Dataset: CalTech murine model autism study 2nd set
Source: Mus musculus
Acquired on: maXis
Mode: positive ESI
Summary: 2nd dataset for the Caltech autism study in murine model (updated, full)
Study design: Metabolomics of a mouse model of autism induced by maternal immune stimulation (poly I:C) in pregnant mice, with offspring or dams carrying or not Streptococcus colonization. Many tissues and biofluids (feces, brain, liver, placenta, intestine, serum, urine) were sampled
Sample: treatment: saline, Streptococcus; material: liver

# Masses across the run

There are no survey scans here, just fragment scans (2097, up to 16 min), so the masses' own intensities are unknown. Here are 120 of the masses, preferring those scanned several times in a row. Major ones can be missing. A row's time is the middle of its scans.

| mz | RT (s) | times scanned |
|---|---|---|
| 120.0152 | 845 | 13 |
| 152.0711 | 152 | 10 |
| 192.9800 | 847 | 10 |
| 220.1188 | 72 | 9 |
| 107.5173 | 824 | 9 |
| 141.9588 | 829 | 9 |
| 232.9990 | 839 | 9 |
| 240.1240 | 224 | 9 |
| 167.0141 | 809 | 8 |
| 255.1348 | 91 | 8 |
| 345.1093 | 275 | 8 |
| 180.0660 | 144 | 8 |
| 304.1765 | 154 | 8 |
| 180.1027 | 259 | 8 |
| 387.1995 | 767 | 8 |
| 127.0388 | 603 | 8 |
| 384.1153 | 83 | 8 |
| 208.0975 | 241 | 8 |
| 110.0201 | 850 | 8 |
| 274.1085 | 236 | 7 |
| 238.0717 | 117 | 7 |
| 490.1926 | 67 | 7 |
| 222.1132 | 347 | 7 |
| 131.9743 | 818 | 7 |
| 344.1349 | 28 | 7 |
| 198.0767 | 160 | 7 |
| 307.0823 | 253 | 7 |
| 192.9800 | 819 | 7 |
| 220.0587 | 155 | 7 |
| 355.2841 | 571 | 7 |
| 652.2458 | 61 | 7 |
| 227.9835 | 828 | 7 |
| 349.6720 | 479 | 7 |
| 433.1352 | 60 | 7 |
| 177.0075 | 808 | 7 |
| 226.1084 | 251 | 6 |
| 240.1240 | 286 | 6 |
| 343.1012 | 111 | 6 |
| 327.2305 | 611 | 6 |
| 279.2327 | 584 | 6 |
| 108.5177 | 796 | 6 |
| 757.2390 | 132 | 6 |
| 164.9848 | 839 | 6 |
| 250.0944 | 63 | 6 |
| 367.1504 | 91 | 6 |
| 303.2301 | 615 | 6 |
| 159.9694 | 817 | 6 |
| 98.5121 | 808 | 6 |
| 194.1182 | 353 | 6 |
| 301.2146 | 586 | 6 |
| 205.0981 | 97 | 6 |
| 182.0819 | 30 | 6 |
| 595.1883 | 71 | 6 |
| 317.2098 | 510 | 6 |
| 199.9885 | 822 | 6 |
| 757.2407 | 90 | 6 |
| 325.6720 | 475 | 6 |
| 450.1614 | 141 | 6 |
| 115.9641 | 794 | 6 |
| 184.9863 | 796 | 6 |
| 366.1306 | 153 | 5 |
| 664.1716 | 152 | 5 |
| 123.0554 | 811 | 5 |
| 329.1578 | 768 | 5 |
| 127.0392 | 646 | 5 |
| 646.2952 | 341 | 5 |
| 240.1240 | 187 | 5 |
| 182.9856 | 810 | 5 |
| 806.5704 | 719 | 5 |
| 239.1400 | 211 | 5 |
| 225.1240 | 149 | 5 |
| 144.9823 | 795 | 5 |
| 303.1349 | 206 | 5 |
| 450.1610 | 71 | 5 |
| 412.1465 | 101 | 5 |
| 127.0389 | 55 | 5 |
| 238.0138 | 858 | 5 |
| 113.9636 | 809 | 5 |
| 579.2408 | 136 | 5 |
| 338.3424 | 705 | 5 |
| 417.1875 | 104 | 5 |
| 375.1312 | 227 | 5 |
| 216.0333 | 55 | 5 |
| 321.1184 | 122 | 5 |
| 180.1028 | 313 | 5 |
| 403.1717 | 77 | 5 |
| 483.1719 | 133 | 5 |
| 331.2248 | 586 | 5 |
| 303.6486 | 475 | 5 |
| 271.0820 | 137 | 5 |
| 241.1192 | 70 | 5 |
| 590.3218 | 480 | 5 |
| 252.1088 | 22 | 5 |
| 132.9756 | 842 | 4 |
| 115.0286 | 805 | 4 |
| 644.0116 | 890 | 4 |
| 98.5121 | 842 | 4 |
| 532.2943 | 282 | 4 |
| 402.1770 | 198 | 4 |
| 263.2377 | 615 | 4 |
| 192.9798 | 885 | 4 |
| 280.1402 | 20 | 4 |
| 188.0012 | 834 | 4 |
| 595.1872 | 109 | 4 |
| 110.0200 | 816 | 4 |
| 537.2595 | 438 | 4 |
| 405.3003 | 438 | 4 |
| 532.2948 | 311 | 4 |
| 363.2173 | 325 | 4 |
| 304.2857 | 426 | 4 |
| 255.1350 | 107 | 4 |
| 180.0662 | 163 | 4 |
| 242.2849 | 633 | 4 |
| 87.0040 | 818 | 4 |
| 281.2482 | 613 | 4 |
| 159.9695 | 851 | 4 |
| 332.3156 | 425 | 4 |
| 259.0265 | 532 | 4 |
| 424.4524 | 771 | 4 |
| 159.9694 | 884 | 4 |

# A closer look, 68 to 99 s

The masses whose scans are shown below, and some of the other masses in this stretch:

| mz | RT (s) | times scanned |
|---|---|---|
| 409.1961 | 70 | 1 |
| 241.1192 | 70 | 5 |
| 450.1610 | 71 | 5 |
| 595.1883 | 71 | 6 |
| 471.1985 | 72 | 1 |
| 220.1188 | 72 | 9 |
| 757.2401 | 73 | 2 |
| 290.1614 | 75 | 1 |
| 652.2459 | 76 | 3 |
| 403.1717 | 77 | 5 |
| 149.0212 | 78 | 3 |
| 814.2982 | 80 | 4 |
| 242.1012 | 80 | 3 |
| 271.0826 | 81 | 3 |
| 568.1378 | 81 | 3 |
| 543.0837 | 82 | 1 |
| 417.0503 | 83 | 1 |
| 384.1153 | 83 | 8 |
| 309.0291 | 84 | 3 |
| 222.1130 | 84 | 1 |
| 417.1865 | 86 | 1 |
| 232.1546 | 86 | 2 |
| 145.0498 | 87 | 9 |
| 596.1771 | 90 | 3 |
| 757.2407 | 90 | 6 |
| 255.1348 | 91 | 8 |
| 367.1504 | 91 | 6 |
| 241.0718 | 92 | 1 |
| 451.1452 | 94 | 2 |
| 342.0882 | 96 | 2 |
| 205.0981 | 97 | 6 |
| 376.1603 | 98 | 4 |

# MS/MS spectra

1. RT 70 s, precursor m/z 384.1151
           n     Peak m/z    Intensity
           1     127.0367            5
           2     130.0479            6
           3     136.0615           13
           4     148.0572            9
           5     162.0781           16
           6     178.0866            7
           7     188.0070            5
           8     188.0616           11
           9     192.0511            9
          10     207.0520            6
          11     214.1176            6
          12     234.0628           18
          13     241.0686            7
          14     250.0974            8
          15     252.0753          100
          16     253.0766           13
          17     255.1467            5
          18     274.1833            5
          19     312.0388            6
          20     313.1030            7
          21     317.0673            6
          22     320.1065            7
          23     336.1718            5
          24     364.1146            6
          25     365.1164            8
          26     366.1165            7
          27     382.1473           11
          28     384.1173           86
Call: Likely S-N6-succinyladenosine, O=C(O)CC(Nc1ncnc2c1ncn2C1OC(CO)C(O)C1O)C(=O)O (C14H17N5O8, [M+H]+).
Structure candidates for C14H17N5O8 [M+H]+, most likely first: S-N6-succinyladenosine, O=C(O)CC(Nc1ncnc2c1ncn2C1OC(CO)C(O)C1O)C(=O)O: 83% | other: 17%
Fragment ions: 162.0781 C7H8N5+ | 178.0866 C10H12NO2+ | 241.0686 C6H13N2O8+ (loss of C8H5N3) | 313.1030 C13H17N2O7+ (loss of CHN3O) | 384.1173 C14H18N5O8+ (precursor)

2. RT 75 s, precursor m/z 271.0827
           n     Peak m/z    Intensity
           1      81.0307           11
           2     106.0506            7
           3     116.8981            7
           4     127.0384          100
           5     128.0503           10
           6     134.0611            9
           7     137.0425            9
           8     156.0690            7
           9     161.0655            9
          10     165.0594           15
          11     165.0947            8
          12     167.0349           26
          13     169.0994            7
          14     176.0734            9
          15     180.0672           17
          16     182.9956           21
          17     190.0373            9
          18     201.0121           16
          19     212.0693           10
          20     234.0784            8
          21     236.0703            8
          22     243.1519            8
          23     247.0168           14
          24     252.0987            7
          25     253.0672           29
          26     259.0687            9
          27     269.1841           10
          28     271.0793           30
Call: Ion formula probably C12H15O7+. A better scan would help confirm this.

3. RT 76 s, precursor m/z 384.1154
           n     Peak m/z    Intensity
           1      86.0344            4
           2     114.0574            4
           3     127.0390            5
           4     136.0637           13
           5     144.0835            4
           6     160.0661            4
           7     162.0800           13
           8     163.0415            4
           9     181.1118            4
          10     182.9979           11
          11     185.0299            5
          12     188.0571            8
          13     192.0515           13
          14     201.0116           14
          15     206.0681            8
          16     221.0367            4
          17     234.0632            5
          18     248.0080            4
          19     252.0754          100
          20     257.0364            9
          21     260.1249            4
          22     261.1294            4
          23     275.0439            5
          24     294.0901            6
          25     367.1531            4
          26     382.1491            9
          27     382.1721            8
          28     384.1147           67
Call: Likely S-N6-succinyladenosine, O=C(O)CC(Nc1ncnc2c1ncn2C1OC(CO)C(O)C1O)C(=O)O (C14H17N5O8, [M+H]+). Class: Purine nucleosides.
Structure candidates for C14H17N5O8 [M+H]+, most likely first: S-N6-succinyladenosine, O=C(O)CC(Nc1ncnc2c1ncn2C1OC(CO)C(O)C1O)C(=O)O: 79% | other: 21%
Fragment ions: 127.0390 C6H7O3+ | 136.0637 C7H8N2O+• | 162.0800 C9H10N2O+• | 206.0681 C8H8N5O2+ (loss of C6H10O6) | 252.0754 C11H12N2O5+• | 384.1147 C14H18N5O8+ (precursor)

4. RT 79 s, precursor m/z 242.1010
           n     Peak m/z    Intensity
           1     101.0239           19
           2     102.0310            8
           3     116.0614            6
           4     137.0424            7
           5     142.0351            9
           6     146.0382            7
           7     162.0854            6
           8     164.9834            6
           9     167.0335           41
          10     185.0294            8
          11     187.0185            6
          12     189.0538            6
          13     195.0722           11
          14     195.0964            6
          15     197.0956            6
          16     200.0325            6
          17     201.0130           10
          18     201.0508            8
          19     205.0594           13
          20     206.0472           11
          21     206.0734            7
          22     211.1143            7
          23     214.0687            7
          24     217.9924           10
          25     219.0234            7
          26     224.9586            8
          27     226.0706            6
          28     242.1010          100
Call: Composition C9H17NNaO5+; not identified further. This ion alone may not settle the call.

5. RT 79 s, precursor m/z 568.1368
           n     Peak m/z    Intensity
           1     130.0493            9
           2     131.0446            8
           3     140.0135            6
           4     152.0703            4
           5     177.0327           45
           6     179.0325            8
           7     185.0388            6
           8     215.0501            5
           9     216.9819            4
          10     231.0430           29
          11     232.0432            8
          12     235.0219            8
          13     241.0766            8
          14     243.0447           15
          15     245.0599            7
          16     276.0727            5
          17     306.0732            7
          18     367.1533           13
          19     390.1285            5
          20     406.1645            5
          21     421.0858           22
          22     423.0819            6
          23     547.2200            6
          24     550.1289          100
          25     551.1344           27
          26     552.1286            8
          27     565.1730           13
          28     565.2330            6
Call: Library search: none. Ranked ion formulas (unconfirmed): C30H22N3O9+ 0.12. Mass differences fit H2O to 550.1289.

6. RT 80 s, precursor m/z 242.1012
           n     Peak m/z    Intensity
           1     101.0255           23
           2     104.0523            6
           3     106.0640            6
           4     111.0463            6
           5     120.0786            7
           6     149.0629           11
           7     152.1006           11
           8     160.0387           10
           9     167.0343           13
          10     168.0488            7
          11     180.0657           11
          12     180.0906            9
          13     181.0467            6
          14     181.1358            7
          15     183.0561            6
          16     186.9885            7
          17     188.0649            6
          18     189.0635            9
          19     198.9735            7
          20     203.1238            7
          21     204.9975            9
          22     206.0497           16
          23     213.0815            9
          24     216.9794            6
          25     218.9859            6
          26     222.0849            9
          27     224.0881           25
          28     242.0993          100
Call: Ion formula probably C9H17NNaO5+. This ion alone may not settle the call.

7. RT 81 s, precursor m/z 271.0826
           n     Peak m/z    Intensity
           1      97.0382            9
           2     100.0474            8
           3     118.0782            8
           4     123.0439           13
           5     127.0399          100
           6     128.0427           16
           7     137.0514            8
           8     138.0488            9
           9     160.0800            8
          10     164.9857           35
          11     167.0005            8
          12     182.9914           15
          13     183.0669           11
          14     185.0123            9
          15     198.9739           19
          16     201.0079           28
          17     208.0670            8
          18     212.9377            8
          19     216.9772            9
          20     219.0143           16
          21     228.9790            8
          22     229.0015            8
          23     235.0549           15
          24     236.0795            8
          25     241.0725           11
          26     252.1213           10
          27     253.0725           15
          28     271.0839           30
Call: Ion formula probably C12H15O7+. A better scan would help confirm this.
Fragment ions: 123.0439 C7H7O2+ (loss of C5H8O5) | 127.0399 C6H7O3+ (loss of C6H8O4) | 183.0669 C9H11O4+ (loss of C3H4O3) | 241.0725 C11H13O6+ (loss of CH2O) | 253.0725 C12H13O6+ (loss of H2O) | 271.0839 C12H15O7+ (precursor)

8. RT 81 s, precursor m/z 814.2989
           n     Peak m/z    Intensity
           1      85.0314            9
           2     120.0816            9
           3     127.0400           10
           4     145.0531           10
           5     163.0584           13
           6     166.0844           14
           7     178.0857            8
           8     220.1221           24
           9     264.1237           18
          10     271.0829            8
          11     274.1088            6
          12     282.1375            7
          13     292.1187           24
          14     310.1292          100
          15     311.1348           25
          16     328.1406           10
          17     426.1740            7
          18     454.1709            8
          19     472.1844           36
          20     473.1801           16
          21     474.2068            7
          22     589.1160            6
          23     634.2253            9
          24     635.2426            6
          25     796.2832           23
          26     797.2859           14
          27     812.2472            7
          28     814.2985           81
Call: Ion formula probably C33H52NO22+.
Structure candidates for C33H51NO22 [M+H]+, most likely first: O=C(CO)NC1C(OCc2ccccc2)OC(COC2OC(CO)C(O)C(OC3OC(CO)C(O)C(O)C3O)C2O)C(OC2OC(C(O)CO)C(O)C2O)C1O: 38% | other: 62%
Fragment ions: 120.0816 C8H10N+ | 127.0400 C6H7O3+ | 178.0857 C10H12NO2+ | 264.1237 C14H18NO4+ | 271.0829 C12H15O7+ | 274.1088 C15H16NO4+ | 292.1187 C15H18NO5+ | 310.1292 C15H20NO6+ | 328.1406 C15H22NO7+ | 454.1709 C21H28NO10+ | 472.1844 C21H30NO11+ | 635.2426 C24H43O19+ (loss of C9H9NO3) | 796.2832 C33H50NO21+ (loss of H2O) | 814.2985 C33H52NO22+ (precursor)

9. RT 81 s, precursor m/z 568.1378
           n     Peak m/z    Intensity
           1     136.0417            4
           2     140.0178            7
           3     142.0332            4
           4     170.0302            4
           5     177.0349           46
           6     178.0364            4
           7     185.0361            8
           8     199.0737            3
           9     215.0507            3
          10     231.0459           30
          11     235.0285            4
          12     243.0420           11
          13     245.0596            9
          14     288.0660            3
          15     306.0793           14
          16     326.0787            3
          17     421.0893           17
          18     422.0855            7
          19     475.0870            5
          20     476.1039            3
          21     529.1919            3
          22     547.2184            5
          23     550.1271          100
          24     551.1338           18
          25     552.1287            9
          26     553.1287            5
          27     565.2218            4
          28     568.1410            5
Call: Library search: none. Ranked ion formulas (unconfirmed): C27H26N3O9S+ 0.10. Mass differences fit H2O to 550.1271.

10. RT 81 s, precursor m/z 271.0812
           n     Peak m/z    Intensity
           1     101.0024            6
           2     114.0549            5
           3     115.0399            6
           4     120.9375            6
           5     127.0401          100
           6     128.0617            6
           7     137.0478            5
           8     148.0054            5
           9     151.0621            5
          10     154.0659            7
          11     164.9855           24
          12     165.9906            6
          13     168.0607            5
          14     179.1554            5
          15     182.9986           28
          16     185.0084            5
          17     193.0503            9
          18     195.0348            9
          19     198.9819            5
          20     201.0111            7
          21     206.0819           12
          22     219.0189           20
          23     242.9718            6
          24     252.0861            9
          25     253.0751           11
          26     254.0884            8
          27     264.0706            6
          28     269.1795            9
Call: Ion formula probably C12H15O7+.
Fragment ions: 115.0399 C5H7O3+ (loss of C7H8O4) | 127.0401 C6H7O3+ (loss of C6H8O4) | 185.0084 C7H5O6+ (loss of C5H10O) | 193.0503 C10H9O4+ (loss of C2H6O3)

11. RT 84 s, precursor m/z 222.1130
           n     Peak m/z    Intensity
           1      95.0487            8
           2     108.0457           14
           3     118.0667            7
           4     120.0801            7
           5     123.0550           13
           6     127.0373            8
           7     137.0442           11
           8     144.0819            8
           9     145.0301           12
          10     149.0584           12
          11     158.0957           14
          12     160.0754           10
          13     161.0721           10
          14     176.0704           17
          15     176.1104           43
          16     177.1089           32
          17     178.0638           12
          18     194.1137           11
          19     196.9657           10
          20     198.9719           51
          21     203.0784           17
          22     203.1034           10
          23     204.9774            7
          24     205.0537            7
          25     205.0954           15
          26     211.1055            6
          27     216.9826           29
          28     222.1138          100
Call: C12H16NO3+; most likely C12H15NO3 as [M+H]+. No structure assigned.

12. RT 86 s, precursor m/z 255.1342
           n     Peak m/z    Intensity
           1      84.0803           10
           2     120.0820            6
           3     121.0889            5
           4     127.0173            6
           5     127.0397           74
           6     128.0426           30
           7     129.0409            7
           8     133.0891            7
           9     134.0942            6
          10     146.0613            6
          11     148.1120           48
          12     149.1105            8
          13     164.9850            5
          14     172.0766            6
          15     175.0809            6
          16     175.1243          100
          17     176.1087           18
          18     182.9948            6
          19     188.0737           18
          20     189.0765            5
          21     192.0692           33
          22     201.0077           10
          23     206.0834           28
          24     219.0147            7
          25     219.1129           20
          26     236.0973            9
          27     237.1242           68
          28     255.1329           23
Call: [M+H]+ of C12H18N2O4; probably pyrraline, NC(CCCCn1c(C=O)ccc1CO)C(=O)O or a near isomer.
Structure candidates for C12H18N2O4 [M+H]+, most likely first: pyrraline, NC(CCCCn1c(C=O)ccc1CO)C(=O)O: 43% | other: 57%
Fragment ions: 84.0803 C5H10N+ (loss of C7H9NO4) | 120.0820 C8H10N+ (loss of C4H9NO4) | 127.0397 C6H7O3+ (loss of C6H12N2O) | 146.0613 C9H8NO+ | 148.1120 C10H14N+ (loss of C2H5NO4) | 172.0766 C11H10NO+ | 175.1243 C11H15N2+ (loss of CH4O4) | 176.1087 C11H14NO+ (loss of CH5NO3) | 219.1129 C12H15N2O2+ (loss of 2 H2O) | 237.1242 C12H17N2O3+ (loss of H2O) | 255.1329 C12H19N2O4+ (precursor)

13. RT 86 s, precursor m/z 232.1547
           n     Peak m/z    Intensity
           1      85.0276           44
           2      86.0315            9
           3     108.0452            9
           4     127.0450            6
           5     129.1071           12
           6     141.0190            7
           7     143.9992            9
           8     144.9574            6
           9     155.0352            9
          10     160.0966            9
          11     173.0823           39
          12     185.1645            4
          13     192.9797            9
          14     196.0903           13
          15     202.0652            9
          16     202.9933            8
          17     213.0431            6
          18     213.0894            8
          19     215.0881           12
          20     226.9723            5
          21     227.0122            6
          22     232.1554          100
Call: Composition C11H22NO4+; not identified further.

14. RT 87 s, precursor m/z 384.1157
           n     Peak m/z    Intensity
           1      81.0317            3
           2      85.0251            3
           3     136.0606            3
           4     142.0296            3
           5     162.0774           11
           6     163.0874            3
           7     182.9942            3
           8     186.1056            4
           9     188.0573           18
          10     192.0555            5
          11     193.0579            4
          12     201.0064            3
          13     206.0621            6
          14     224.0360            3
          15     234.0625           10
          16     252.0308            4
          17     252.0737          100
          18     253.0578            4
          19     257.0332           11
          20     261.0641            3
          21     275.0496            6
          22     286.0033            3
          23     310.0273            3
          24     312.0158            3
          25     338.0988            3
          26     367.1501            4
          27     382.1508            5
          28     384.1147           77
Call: C14H17N5O8, [M+H]+: S-N6-succinyladenosine or an isomer (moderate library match). O=C(O)CC(Nc1ncnc2c1ncn2C1OC(CO)C(O)C1O)C(=O)O. Compound class: Purine nucleosides.
Fragment ions: 136.0606 C4H10NO4+ | 252.0737 C9H10N5O4+ (loss of C5H8O4) | 384.1147 C14H18N5O8+ (precursor)

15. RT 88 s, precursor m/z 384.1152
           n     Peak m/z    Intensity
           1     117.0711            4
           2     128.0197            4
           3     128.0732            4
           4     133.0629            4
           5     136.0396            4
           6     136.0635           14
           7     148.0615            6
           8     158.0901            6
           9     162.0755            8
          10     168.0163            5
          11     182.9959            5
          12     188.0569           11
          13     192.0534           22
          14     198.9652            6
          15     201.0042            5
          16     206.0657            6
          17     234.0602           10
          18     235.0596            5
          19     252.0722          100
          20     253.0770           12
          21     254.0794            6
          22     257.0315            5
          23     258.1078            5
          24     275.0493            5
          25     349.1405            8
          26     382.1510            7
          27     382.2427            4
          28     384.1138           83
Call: Level 3: C14H17N5O8 | [M+H]+ | S-N6-succinyladenosine or isomer | O=C(O)CC(Nc1ncnc2c1ncn2C1OC(CO)C(O)C1O)C(=O)O.
Fragment ions: 136.0635 C7H8N2O+• | 206.0657 C7H12NO6+ (loss of C7H6N4O2) | 384.1138 C14H18N5O8+ (precursor)

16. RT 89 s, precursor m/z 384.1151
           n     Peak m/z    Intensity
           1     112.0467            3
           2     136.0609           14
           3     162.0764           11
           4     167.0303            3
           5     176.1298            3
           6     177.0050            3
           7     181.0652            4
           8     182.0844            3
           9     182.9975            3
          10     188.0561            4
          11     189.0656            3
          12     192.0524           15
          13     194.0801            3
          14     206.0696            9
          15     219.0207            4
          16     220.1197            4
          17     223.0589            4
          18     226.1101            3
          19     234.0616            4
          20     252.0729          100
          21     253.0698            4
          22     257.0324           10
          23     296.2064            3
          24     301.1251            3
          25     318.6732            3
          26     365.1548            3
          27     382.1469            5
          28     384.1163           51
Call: Tentative: S-N6-succinyladenosine (C14H17N5O8, [M+H]+), O=C(O)CC(Nc1ncnc2c1ncn2C1OC(CO)C(O)C1O)C(=O)O, or a close isomer.
Fragment ions: 162.0764 C6H12NO4+ | 192.0524 C7H6N5O2+ (loss of C7H12O6) | 252.0729 C9H10N5O4+ (loss of C5H8O4) | 384.1163 C14H18N5O8+ (precursor)

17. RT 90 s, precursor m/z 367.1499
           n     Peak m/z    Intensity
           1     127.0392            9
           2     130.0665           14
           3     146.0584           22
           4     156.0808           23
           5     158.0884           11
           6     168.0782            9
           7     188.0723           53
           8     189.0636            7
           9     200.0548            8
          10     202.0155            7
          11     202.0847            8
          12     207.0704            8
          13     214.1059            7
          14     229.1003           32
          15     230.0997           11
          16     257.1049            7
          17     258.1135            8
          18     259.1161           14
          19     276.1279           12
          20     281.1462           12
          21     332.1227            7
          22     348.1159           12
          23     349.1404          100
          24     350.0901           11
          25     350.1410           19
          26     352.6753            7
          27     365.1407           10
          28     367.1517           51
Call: [M+H]+ of C17H22N2O7; probably 1-beta-D-Glucopyranosyl-L-tryptophan, NC(Cc1cn(C2OC(CO)C(O)C(O)C2O)c2ccccc12)C(=O)O or a near isomer. A better scan would help confirm this.
Structure candidates for C17H22N2O7 [M+H]+, most likely first: 1-beta-D-Glucopyranosyl-L-tryptophan, NC(Cc1cn(C2OC(CO)C(O)C(O)C2O)c2ccccc12)C(=O)O: 41% | Tryptophan 2-C-mannoside, NC(Cc1c(C2OC(CO)C(O)C(O)C2O)[nH]c2ccccc12)C(=O)O: 8% | NC(Cc1c[nH]c2ccccc12)C(=O)OC1C(O)OC(CO)C(O)C1O: 3% | other: 48%
Fragment ions: 127.0392 C6H7O3+ | 130.0665 C9H8N+ | 156.0808 C11H10N+ | 188.0723 C11H10NO2+ (loss of C6H13NO5) | 200.0548 C8H10NO5+ (loss of C9H13NO2) | 258.1135 C15H16NO3+ (loss of C2H7NO4) | 349.1404 C17H21N2O6+ (loss of H2O) | 367.1517 C17H23N2O7+ (precursor)

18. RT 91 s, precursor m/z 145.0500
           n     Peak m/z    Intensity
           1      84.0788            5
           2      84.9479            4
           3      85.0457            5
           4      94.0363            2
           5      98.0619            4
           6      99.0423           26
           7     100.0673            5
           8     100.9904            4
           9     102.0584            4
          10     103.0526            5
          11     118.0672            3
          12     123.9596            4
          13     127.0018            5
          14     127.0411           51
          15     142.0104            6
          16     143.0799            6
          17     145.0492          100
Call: Ion formula probably C6H9O4+.

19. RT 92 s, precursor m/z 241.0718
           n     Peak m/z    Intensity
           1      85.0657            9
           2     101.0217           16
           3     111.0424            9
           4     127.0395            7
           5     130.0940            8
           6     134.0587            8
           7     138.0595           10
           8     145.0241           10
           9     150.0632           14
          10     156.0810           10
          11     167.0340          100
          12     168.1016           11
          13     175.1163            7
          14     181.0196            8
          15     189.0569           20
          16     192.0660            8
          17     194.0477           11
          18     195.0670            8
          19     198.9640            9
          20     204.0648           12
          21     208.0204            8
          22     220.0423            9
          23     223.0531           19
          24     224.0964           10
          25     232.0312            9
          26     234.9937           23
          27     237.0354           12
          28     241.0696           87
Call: Ion formula probably C11H13O6+.

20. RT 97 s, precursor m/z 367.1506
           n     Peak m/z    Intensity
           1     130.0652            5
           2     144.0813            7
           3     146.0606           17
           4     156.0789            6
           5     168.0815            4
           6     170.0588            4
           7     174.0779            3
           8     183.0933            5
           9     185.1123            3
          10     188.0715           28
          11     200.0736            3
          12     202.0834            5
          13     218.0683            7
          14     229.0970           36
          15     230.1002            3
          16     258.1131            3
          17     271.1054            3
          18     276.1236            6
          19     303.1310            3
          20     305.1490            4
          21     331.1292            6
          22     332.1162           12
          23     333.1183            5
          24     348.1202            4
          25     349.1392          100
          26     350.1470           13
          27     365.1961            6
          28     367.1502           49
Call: C17H23N2O7+; most likely C17H22N2O7 as [M+H]+. No structure assigned.
Fragment ions: 130.0652 C9H8N+ | 144.0813 C10H10N+ | 146.0606 C9H8NO+ | 183.0933 C12H11N2+ (loss of C5H12O7) | 188.0715 C11H10NO2+ (loss of C6H13NO5) | 229.0970 C13H13N2O2+ (loss of C4H10O5) | 276.1236 C15H18NO4+ (loss of C2H5NO3) | 305.1490 C16H21N2O4+ (loss of CH2O3) | 331.1292 C17H19N2O5+ (loss of 2 H2O) | 332.1162 C17H18NO6+ (loss of H2O + NH3) | 349.1392 C17H21N2O6+ (loss of H2O) | 350.1470 C17H22N2O6+•

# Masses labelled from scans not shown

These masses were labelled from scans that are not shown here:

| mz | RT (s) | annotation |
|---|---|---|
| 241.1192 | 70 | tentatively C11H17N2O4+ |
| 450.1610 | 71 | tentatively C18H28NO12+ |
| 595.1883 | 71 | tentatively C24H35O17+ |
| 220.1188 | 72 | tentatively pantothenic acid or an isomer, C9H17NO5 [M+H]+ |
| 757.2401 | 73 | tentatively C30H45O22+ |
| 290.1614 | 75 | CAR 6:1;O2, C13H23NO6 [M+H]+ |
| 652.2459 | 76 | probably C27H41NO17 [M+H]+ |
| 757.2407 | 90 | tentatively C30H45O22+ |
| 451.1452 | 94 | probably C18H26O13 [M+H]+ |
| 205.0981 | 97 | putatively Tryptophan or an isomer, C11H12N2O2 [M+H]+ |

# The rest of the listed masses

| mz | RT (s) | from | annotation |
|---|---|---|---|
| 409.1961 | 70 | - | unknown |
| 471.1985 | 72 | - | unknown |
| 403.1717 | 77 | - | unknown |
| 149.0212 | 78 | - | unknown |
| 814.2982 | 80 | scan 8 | tentatively C33H52NO22+ |
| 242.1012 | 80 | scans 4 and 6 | probably C9H17NNaO5+ |
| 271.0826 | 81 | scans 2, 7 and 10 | tentatively C12H15O7+ |
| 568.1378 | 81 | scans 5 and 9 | unknown |
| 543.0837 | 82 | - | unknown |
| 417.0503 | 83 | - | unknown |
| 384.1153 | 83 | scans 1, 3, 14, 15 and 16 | likely S-N6-succinyladenosine, C14H17N5O8 [M+H]+ |
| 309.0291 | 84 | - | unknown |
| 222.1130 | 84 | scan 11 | probably C12H15NO3 [M+H]+ |
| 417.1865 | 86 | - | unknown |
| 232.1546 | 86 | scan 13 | probably C11H22NO4+ |
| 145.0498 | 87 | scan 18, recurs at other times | tentatively C6H9O4+ (perhaps background, or a peak's tail) |
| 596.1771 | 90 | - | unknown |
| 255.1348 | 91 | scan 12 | likely pyrraline or an isomer, C12H18N2O4 [M+H]+ |
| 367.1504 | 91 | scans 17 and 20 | likely 1-beta-D-Glucopyranosyl-L-tryptophan or an isomer, C17H22N2O7 [M+H]+ |
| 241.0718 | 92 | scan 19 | tentatively C11H13O6+ |
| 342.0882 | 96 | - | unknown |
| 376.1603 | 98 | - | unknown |